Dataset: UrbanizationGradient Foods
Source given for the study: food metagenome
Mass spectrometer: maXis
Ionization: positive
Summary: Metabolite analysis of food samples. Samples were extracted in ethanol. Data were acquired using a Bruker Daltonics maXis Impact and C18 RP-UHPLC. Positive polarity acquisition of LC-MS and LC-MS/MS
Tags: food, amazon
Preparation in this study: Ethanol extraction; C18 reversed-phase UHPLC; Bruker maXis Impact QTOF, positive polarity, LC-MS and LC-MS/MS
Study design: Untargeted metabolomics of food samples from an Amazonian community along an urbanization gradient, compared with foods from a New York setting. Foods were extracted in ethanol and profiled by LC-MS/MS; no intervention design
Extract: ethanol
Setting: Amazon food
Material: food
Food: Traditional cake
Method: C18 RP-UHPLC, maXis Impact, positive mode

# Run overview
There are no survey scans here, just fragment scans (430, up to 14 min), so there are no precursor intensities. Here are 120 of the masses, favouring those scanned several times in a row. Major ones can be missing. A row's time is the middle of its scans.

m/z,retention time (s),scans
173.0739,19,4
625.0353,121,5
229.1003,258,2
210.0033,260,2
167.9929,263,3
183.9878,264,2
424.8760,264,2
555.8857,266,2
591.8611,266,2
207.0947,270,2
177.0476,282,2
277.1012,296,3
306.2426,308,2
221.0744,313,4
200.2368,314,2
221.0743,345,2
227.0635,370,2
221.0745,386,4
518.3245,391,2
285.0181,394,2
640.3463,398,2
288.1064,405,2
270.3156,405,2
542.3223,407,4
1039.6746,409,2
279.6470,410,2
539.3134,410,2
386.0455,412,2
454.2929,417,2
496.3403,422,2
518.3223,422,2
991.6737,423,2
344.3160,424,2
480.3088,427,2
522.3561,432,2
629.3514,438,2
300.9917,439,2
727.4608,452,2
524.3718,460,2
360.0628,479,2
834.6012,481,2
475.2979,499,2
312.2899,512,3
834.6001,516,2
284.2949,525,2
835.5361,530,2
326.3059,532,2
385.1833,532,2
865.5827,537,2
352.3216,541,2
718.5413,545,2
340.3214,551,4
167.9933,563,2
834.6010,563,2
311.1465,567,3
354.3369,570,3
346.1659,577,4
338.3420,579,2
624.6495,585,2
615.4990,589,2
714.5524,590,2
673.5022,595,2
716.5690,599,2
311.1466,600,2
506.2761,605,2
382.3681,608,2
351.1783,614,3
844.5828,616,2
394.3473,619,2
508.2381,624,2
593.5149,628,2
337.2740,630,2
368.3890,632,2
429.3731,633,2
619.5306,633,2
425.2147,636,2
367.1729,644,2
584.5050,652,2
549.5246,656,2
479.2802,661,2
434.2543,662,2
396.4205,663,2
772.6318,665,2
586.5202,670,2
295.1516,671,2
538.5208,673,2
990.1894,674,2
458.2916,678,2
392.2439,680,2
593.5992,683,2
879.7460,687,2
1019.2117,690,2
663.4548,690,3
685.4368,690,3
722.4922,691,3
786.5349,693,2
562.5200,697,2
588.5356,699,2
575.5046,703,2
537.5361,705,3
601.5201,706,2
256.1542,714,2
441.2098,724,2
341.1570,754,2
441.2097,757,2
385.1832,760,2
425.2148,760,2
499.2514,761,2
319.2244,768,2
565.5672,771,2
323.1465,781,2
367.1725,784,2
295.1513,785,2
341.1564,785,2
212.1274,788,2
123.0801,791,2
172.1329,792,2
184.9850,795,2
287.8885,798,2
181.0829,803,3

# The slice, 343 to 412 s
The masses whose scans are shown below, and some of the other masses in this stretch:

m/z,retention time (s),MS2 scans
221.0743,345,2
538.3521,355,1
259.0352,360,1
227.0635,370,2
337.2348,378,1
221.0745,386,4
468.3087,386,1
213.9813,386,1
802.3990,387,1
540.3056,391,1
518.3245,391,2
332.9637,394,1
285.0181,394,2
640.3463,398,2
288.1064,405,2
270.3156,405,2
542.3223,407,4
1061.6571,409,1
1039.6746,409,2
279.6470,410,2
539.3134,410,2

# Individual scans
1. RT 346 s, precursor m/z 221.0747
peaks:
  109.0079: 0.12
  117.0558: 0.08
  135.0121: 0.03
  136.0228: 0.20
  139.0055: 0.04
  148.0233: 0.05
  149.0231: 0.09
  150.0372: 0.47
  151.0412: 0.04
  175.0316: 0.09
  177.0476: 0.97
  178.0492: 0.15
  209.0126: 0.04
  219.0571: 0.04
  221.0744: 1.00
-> Level 2: 2-(4-Morpholinyl)benzothiazole | C11H12N2OS | [M+H]+ | c1ccc2sc(N3CCOCC3)nc2c1.
Fragment ions: 150.0372 = C8H8NS+ (loss of C3H5NO) | 175.0316 = C9H7N2S+ (loss of C2H6O) | 177.0476 = C9H9N2S+ (loss of C2H4O) | 221.0744 = C11H13N2OS+ precursor

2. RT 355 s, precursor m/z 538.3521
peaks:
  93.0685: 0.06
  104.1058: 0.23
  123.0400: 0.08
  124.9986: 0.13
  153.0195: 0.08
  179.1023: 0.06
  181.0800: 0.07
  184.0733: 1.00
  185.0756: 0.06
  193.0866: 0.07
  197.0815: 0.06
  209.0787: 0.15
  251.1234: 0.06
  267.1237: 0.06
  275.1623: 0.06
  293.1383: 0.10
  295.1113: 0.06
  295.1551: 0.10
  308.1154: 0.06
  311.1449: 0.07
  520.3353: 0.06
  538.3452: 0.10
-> Best ion formula, uncertain: C26H53NO8P+. Confidence 0.81.
Fragment ions: 93.0685 = C7H9+ | 104.1058 = C5H14NO+ | 124.9986 = C2H6O4P+ | 184.0733 = C5H15NO4P+ | 275.1623 = C17H23O3+ | 293.1383 = C16H21O5+ | 538.3452 = C26H53NO8P+ precursor

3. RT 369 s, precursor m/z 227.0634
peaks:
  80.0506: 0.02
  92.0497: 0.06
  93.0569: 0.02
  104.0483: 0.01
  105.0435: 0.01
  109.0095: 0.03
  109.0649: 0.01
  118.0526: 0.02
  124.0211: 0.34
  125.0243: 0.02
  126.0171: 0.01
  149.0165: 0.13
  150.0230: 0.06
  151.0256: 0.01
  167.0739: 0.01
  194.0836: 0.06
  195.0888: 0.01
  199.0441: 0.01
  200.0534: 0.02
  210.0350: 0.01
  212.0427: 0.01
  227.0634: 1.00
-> [M+H]+ of C13H10N2S; best candidate, uncertain: N-phenyl-1,3-benzothiazol-2-amine, c1ccc(Nc2nc3ccccc3s2)cc1. Confidence 0.56. Class: Benzothiazoles.
Possible structures for C13H10N2S [M+H]+ (probability): N-phenyl-1,3-benzothiazol-2-amine, c1ccc(Nc2nc3ccccc3s2)cc1 (0.56) | other (0.44)
Fragment ions: 92.0497 = C6H6N+ (loss of C7H5NS) | 109.0095 = C6H5S+ (loss of C7H6N2) | 124.0211 = C6H6NS+ (loss of C7H5N) | 149.0165 = C7H5N2S+ (loss of C6H6) | 194.0836 = C13H10N2+• | 227.0634 = C13H11N2S+ precursor

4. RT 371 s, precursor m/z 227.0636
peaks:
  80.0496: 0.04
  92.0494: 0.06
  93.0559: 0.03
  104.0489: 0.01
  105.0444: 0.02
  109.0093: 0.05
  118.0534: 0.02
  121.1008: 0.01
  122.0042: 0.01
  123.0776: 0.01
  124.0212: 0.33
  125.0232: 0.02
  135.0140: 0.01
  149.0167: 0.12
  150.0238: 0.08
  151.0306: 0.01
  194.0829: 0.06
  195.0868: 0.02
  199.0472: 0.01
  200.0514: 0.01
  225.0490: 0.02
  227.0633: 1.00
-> [M+H]+ of C13H10N2S; best candidate, uncertain: N-phenyl-1,3-benzothiazol-2-amine, c1ccc(Nc2nc3ccccc3s2)cc1. Confidence 0.56.
Possible structures for C13H10N2S [M+H]+ (probability): N-phenyl-1,3-benzothiazol-2-amine, c1ccc(Nc2nc3ccccc3s2)cc1 (0.56) | other (0.44)
Fragment ions: 80.0496 = C5H6N+ (loss of C8H5NS) | 92.0494 = C6H6N+ (loss of C7H5NS) | 104.0489 = C7H6N+ (loss of C6H5NS) | 105.0444 = C6H5N2+ (loss of C7H6S) | 109.0093 = C6H5S+ (loss of C7H6N2) | 124.0212 = C6H6NS+ (loss of C7H5N) | 149.0167 = C7H5N2S+ (loss of C6H6) | 150.0238 = C7H6N2S+• | 194.0829 = C13H10N2+• | 200.0514 = C12H10NS+ (loss of HCN) | 227.0633 = C13H11N2S+ precursor

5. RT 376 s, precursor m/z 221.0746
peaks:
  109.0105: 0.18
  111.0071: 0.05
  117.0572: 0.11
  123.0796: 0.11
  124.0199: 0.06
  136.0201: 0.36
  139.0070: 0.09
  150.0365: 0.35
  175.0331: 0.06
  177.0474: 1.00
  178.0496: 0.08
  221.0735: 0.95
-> Level 2: 2-(4-Morpholinyl)benzothiazole | C11H12N2OS | [M+H]+ | c1ccc2sc(N3CCOCC3)nc2c1.
Fragment ions: 109.0105 = C6H5S+ (loss of C5H8N2O) | 117.0572 = C8H7N+• | 136.0201 = C7H6NS+ (piece *c1nc2ccccc2s1) | 150.0365 = C8H8NS+ (loss of C3H5NO) | 177.0474 = C9H9N2S+ (loss of C2H4O) | 221.0735 = C11H13N2OS+ precursor

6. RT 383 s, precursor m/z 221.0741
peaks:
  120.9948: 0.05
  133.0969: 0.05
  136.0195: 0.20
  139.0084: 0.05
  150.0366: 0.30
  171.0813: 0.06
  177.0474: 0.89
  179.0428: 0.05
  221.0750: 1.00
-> Tentative formulas, best first: C11H13N2OS+, score 0.81. Top candidate: [M+H]+ of C11H12N2OS. If C11H13N2OS+: peaks explained: 177.0474 C9H9N2S+, 150.0366 C8H8NS+.

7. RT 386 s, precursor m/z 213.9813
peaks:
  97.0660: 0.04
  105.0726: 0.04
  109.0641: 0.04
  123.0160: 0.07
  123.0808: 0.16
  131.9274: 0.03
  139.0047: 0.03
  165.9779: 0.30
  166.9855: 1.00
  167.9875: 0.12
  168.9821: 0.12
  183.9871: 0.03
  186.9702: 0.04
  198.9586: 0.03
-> Best ion formula, uncertain: C8H8NS3+. This spectrum alone may not be enough to confirm it. Confidence 0.84.
Possible structures for C8H7NS3 [M+H]+ (probability): 2-(methyldisulfanyl)-1,3-benzothiazole, CSSc1nc2ccccc2s1 (0.38) | other (0.62)
Fragment ions: 165.9779 = C7H4NS2+ (loss of CH4S) | 166.9855 = C7H5NS2+•

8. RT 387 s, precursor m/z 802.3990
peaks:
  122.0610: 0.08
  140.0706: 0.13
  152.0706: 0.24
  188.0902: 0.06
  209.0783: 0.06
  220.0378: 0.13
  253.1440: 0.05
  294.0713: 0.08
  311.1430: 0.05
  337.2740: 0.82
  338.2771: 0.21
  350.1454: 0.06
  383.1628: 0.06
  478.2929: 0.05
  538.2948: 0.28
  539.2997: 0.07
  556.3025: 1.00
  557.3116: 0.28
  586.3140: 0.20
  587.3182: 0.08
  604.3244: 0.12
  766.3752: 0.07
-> Low-mass fragments fit 152.0706 C8H10NO2+, 140.0706 C7H10NO2+.

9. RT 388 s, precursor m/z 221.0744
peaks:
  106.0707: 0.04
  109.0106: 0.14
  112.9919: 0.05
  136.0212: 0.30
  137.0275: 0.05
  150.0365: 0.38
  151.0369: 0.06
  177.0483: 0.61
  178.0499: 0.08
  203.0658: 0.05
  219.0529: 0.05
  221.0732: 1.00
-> 2-(4-Morpholinyl)benzothiazole, C11H12N2OS, [M+H]+, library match (level 2). SMILES c1ccc2sc(N3CCOCC3)nc2c1.
Fragment ions: 109.0106 = C6H5S+ (loss of C5H8N2O) | 136.0212 = C7H6NS+ (piece *c1nc2ccccc2s1) | 150.0365 = C8H8NS+ (loss of C3H5NO) | 177.0483 = C9H9N2S+ (loss of C2H4O) | 221.0732 = C11H13N2OS+ precursor

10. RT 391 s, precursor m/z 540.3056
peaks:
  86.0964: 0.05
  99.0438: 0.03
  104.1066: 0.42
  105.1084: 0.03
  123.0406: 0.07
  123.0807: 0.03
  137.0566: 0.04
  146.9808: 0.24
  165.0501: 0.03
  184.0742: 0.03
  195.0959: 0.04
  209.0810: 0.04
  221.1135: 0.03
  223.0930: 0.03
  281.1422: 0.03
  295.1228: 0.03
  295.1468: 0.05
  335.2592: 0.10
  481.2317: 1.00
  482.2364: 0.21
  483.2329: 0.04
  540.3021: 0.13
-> Ion C26H48NNaO7P+, likely [M+Na]+ of C26H48NO7P; structure open. Confidence 0.94. Class: Glycerophospholipids.
Fragment ions: 86.0964 = C5H12N+ | 104.1066 = C5H14NO+ | 137.0566 = C6H10NaO2+ | 146.9808 = C2H5NaO4P+ | 481.2317 = C23H39NaO7P+ (loss of C3H9N) | 540.3021 = C26H48NNaO7P+ precursor

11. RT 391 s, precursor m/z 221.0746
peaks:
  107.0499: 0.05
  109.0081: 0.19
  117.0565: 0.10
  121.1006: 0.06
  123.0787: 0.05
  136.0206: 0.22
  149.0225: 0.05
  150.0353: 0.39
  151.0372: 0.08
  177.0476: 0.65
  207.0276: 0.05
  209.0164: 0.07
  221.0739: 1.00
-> Tentatively 2-(4-Morpholinyl)benzothiazole, c1ccc2sc(N3CCOCC3)nc2c1 or a related isomer (C11H12N2OS, [M+H]+). This spectrum alone may not be enough to confirm it. Confidence 0.56.
Possible structures for C11H12N2OS [M+H]+ (probability): 2-(4-Morpholinyl)benzothiazole, c1ccc2sc(N3CCOCC3)nc2c1 (0.40) | other (0.60)
Fragment ions: 117.0565 = C8H7N+• | 121.1006 = C9H13+ (loss of C2N2OS) | 136.0206 = C7H6NS+ (loss of C4H7NO) | 177.0476 = C9H9N2S+ (loss of C2H4O) | 221.0739 = C11H13N2OS+ precursor

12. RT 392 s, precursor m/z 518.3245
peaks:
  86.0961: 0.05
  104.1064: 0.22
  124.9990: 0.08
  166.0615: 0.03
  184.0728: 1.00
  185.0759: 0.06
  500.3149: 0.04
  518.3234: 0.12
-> Appears at about the same time as scan 10, and together they fit one molecule, C26H48NO7P, as [M+Na]+ there and [M+H]+ here. lysophosphatidylcholine; LPC 18:3; C26H48NO7P; [M+H]+.
Fragment ions: 86.0961 = C5H12N+ | 104.1064 = C5H14NO+ | 124.9990 = C2H6O4P+ | 184.0728 = C5H15NO4P+ | 518.3234 = C26H49NO7P+ precursor

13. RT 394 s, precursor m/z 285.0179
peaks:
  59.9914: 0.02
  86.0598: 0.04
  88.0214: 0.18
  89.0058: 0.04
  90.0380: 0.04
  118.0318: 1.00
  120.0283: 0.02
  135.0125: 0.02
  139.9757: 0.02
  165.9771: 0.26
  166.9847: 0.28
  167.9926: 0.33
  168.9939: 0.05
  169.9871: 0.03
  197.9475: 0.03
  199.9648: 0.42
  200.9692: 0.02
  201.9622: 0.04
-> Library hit: 2-(Morpholinodithio)benzothiazole; C11H12N2OS3; [M+H]+; c1ccc2sc(SSN3CCOCC3)nc2c1.
Fragment ions: 86.0598 = C4H8NO+ (piece *N1CCOCC1) | 88.0214 = C3H6NS+ (loss of C8H7NOS2) | 89.0058 = C3H5OS+ (loss of C8H8N2S2) | 118.0318 = C4H8NOS+ (piece *SN1CCOCC1) | 165.9771 = C7H4NS2+ (piece *Sc1nc2ccccc2s1) | 166.9847 = C7H5NS2+• | 167.9926 = C7H6NS2+ (piece *Sc1nc2ccccc2s1) | 199.9648 = C7H6NS3+ (piece *SSc1nc2ccccc2s1)

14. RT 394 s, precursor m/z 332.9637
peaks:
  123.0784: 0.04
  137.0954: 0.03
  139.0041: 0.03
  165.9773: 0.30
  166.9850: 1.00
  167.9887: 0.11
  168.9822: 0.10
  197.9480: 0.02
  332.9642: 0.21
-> Likely inorganic or metal-containing ion. Confidence 0.80.

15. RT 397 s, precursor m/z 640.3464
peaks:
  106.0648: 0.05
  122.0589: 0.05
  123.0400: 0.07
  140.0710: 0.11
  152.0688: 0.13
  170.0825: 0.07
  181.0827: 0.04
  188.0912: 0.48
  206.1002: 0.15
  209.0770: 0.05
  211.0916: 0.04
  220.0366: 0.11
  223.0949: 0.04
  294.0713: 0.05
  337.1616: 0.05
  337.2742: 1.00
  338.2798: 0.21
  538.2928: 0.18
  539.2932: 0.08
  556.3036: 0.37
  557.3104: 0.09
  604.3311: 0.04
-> Ion C29H55NO12P+, likely [M+H]+ of C29H54NO12P; structure open. Confidence 0.96.
Possible structures for C29H54NO12P [M+H]+ (probability): CCCCCC=CCC=CCCCCCCCC(=O)OCC(O)COP(=O)(O)OCCNCC1(O)OCC(O)C(O)C1O (0.44) | CCCCCC=CCC=CCCCCCCCC(=O)OC(CO)COP(=O)(O)OCCNCC1(O)OCC(O)C(O)C1O (0.27) | Hexosyl LPE 18:2, CCCCCC=CCC=CCCCCCCCC(=O)OC(CO)COP(=O)(O)OCCNC1OC(CO)C(O)C(O)C1O (0.06) | other (0.23)
Fragment ions: 106.0648 = C7H8N+ | 122.0589 = C7H8NO+ | 188.0912 = C8H14NO4+ | 220.0366 = C7H11NO5P+ | 223.0949 = C12H15O4+ | 337.2742 = C24H35N+•

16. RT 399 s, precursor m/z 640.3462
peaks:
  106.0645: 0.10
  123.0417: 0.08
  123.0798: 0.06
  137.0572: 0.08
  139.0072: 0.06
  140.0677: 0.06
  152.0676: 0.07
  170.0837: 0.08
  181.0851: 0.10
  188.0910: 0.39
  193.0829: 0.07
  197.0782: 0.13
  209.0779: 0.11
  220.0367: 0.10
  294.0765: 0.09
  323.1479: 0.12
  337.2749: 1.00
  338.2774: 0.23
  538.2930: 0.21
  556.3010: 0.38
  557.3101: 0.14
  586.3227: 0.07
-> Tentatively CCCCCC=CCC=CCCCCCCCC(=O)OCC(O)COP(=O)(O)OCCNCC1(O)OCC(O)C(O)C1O or a related isomer (C29H54NO12P, [M+H]+). Confidence 0.51. Class: Glycerophospholipids.
Possible structures for C29H54NO12P [M+H]+ (probability): CCCCCC=CCC=CCCCCCCCC(=O)OCC(O)COP(=O)(O)OCCNCC1(O)OCC(O)C(O)C1O (0.44) | CCCCCC=CCC=CCCCCCCCC(=O)OC(CO)COP(=O)(O)OCCNCC1(O)OCC(O)C(O)C1O (0.27) | Hexosyl LPE 18:2, CCCCCC=CCC=CCCCCCCCC(=O)OC(CO)COP(=O)(O)OCCNC1OC(CO)C(O)C(O)C1O (0.06) | other (0.23)
Fragment ions: 106.0645 = C7H8N+ | 123.0798 = C8H11O+ | 181.0851 = C10H13O3+ | 188.0910 = C8H14NO4+ | 220.0367 = C7H11NO5P+ | 323.1479 = C17H23O6+ | 337.2749 = C24H35N+• | 556.3010 = C28H47NO8P+ | 557.3101 = C28H48NO8P+•

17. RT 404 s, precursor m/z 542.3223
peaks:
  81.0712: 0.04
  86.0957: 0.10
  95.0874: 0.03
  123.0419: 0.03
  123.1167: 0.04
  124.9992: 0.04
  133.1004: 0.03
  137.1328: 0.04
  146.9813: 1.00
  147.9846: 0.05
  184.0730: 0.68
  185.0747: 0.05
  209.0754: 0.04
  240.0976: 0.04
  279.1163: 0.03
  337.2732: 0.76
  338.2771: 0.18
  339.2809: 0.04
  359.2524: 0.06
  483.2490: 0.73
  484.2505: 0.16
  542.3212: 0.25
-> Ion C26H50NNaO7P+, likely [M+Na]+ of C26H50NO7P; structure open. Confidence 0.97. Class: Glycerophospholipids.
Fragment ions: 86.0957 = C5H12N+ | 146.9813 = C2H5NaO4P+ | 337.2732 = C21H37O3+ | 542.3212 = C26H50NNaO7P+ precursor

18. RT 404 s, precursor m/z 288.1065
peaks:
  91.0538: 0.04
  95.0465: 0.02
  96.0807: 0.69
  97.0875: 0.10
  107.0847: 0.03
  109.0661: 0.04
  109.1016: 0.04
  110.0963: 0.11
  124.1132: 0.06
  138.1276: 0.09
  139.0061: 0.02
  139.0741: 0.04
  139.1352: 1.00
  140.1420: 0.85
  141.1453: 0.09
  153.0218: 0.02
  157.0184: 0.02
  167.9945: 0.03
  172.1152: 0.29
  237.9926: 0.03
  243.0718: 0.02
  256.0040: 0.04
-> Low-mass fragments fit 110.0963 C7H12N+, 96.0807 C6H10N+.

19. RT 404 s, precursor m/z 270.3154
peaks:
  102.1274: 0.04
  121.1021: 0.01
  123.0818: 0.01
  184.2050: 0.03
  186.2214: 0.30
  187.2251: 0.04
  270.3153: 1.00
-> The ion is C18H40N+. Confidence 1.00. Class: Organonitrogen compounds.
Fragment ions: 102.1274 = C6H16N+ (loss of C12H24) | 184.2050 = C12H26N+ (loss of C6H14) | 186.2214 = C12H28N+ (loss of C6H12) | 270.3153 = C18H40N+ precursor

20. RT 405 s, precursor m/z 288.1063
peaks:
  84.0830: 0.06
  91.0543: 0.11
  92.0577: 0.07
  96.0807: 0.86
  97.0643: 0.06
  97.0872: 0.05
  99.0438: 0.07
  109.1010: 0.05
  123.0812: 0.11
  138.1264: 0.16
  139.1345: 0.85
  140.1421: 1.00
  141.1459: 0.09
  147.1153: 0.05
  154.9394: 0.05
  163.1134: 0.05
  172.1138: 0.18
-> Low-mass fragments fit 99.0438 C5H7O2+, 97.0643 C6H9O+, 96.0807 C6H10N+, 91.0543 C7H7+.

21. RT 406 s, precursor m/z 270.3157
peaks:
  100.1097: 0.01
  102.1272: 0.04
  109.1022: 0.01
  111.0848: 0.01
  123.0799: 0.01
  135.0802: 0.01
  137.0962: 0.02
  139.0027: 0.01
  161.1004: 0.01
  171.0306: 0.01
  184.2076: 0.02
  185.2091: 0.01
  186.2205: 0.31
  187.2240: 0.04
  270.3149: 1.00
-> The ion is C18H40N+. Confidence 0.96. Class: Organonitrogen compounds. This scan alone may not settle the call.
Fragment ions: 102.1272 = C6H16N+ (loss of C12H24) | 186.2205 = C12H28N+ (loss of C6H12) | 270.3149 = C18H40N+ precursor

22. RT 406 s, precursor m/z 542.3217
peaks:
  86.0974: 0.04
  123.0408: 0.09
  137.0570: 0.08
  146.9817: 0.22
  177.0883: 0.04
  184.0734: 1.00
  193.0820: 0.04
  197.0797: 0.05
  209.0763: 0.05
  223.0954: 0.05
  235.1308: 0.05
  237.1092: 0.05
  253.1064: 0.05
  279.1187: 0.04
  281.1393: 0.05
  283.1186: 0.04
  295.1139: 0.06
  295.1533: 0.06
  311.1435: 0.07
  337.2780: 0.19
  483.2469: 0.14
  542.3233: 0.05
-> Best ion formula, uncertain: C26H50NNaO7P+. Confidence 0.70. Class: Glycerophospholipids.
Fragment ions: 137.0570 = C6H10NaO2+ | 146.9817 = C2H5NaO4P+ | 177.0883 = C9H14NaO2+ | 193.0820 = C9H14NaO3+ | 197.0797 = C10H13O4+ | 223.0954 = C12H15O4+ | 237.1092 = C11H18NaO4+ | 483.2469 = C23H41NaO7P+ (loss of C3H9N) | 542.3233 = C26H50NNaO7P+ precursor

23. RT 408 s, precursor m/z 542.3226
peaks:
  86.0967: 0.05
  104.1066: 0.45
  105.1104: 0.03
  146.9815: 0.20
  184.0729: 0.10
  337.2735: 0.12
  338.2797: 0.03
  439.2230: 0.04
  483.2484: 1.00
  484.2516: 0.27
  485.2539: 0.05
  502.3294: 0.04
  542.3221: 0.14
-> The ion is C26H50NNaO7P+.

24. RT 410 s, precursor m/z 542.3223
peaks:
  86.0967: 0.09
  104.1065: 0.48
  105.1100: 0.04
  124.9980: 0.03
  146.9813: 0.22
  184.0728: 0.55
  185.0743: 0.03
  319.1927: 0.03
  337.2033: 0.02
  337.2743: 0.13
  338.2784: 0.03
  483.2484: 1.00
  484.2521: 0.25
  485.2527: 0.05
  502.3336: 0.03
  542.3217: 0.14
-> The ion is C26H50NNaO7P+. Confidence 0.99. Class: Glycerophospholipids.
Fragment ions: 86.0967 = C5H12N+ | 104.1065 = C5H14NO+ | 146.9813 = C2H5NaO4P+ | 337.2743 = C24H35N+•

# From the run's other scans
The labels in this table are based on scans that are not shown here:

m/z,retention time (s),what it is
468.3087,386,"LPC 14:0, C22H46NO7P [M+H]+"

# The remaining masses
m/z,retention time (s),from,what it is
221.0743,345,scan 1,"putatively 2-(4-Morpholinyl)benzothiazole, C11H12N2OS [M+H]+, usually a lab contaminant"
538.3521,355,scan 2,tentatively C26H53NO8P+
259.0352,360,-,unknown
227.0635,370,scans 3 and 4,"tentatively N-phenyl-1,3-benzothiazol-2-amine, C13H10N2S [M+H]+, usually a lab contaminant"
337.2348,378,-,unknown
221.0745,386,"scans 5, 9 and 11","putatively 2-(4-Morpholinyl)benzothiazole, C11H12N2OS [M+H]+, usually a lab contaminant"
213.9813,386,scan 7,tentatively C8H8NS3+
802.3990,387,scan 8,unknown
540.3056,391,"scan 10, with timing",probably [M+Na]+ of the molecule that gives 518.3245 (LPC 18:3)
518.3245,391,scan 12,"LPC 18:3, C26H48NO7P [M+H]+"
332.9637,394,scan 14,probably an inorganic or metal-containing ion
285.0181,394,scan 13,"putatively 2-(Morpholinodithio)benzothiazole, C11H12N2OS3 [M+H]+, usually a lab contaminant"
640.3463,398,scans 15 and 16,"tentatively CCCCCC=CCC=CCCCCCCCC(=O)OCC(O)COP(=O)(O)OCCNCC1(O)OCC(O)C(O)C1O or an isomer, C29H54NO12P [M+H]+"
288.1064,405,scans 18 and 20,unknown
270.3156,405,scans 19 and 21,C18H40N+
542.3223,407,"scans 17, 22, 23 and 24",probably C26H50NO7P [M+Na]+
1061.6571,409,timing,probably [2M+Na]+ of the molecule that gives 542.3223 (C26H50NO7P)
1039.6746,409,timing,probably [2M+H]+ of the molecule that gives 542.3223 (C26H50NO7P)
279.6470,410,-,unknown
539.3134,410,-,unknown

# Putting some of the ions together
- At 391 s, 2 masses probably come from one molecule, LPC 18:3 (C26H48NO7P): 518.3245 [M+H]+ and 540.3056 [M+Na]+.
- At 407 s, 3 masses probably come from one molecule, C26H50NO7P: 542.3223 [M+Na]+, 1039.6746 [2M+H]+ and 1061.6571 [2M+Na]+.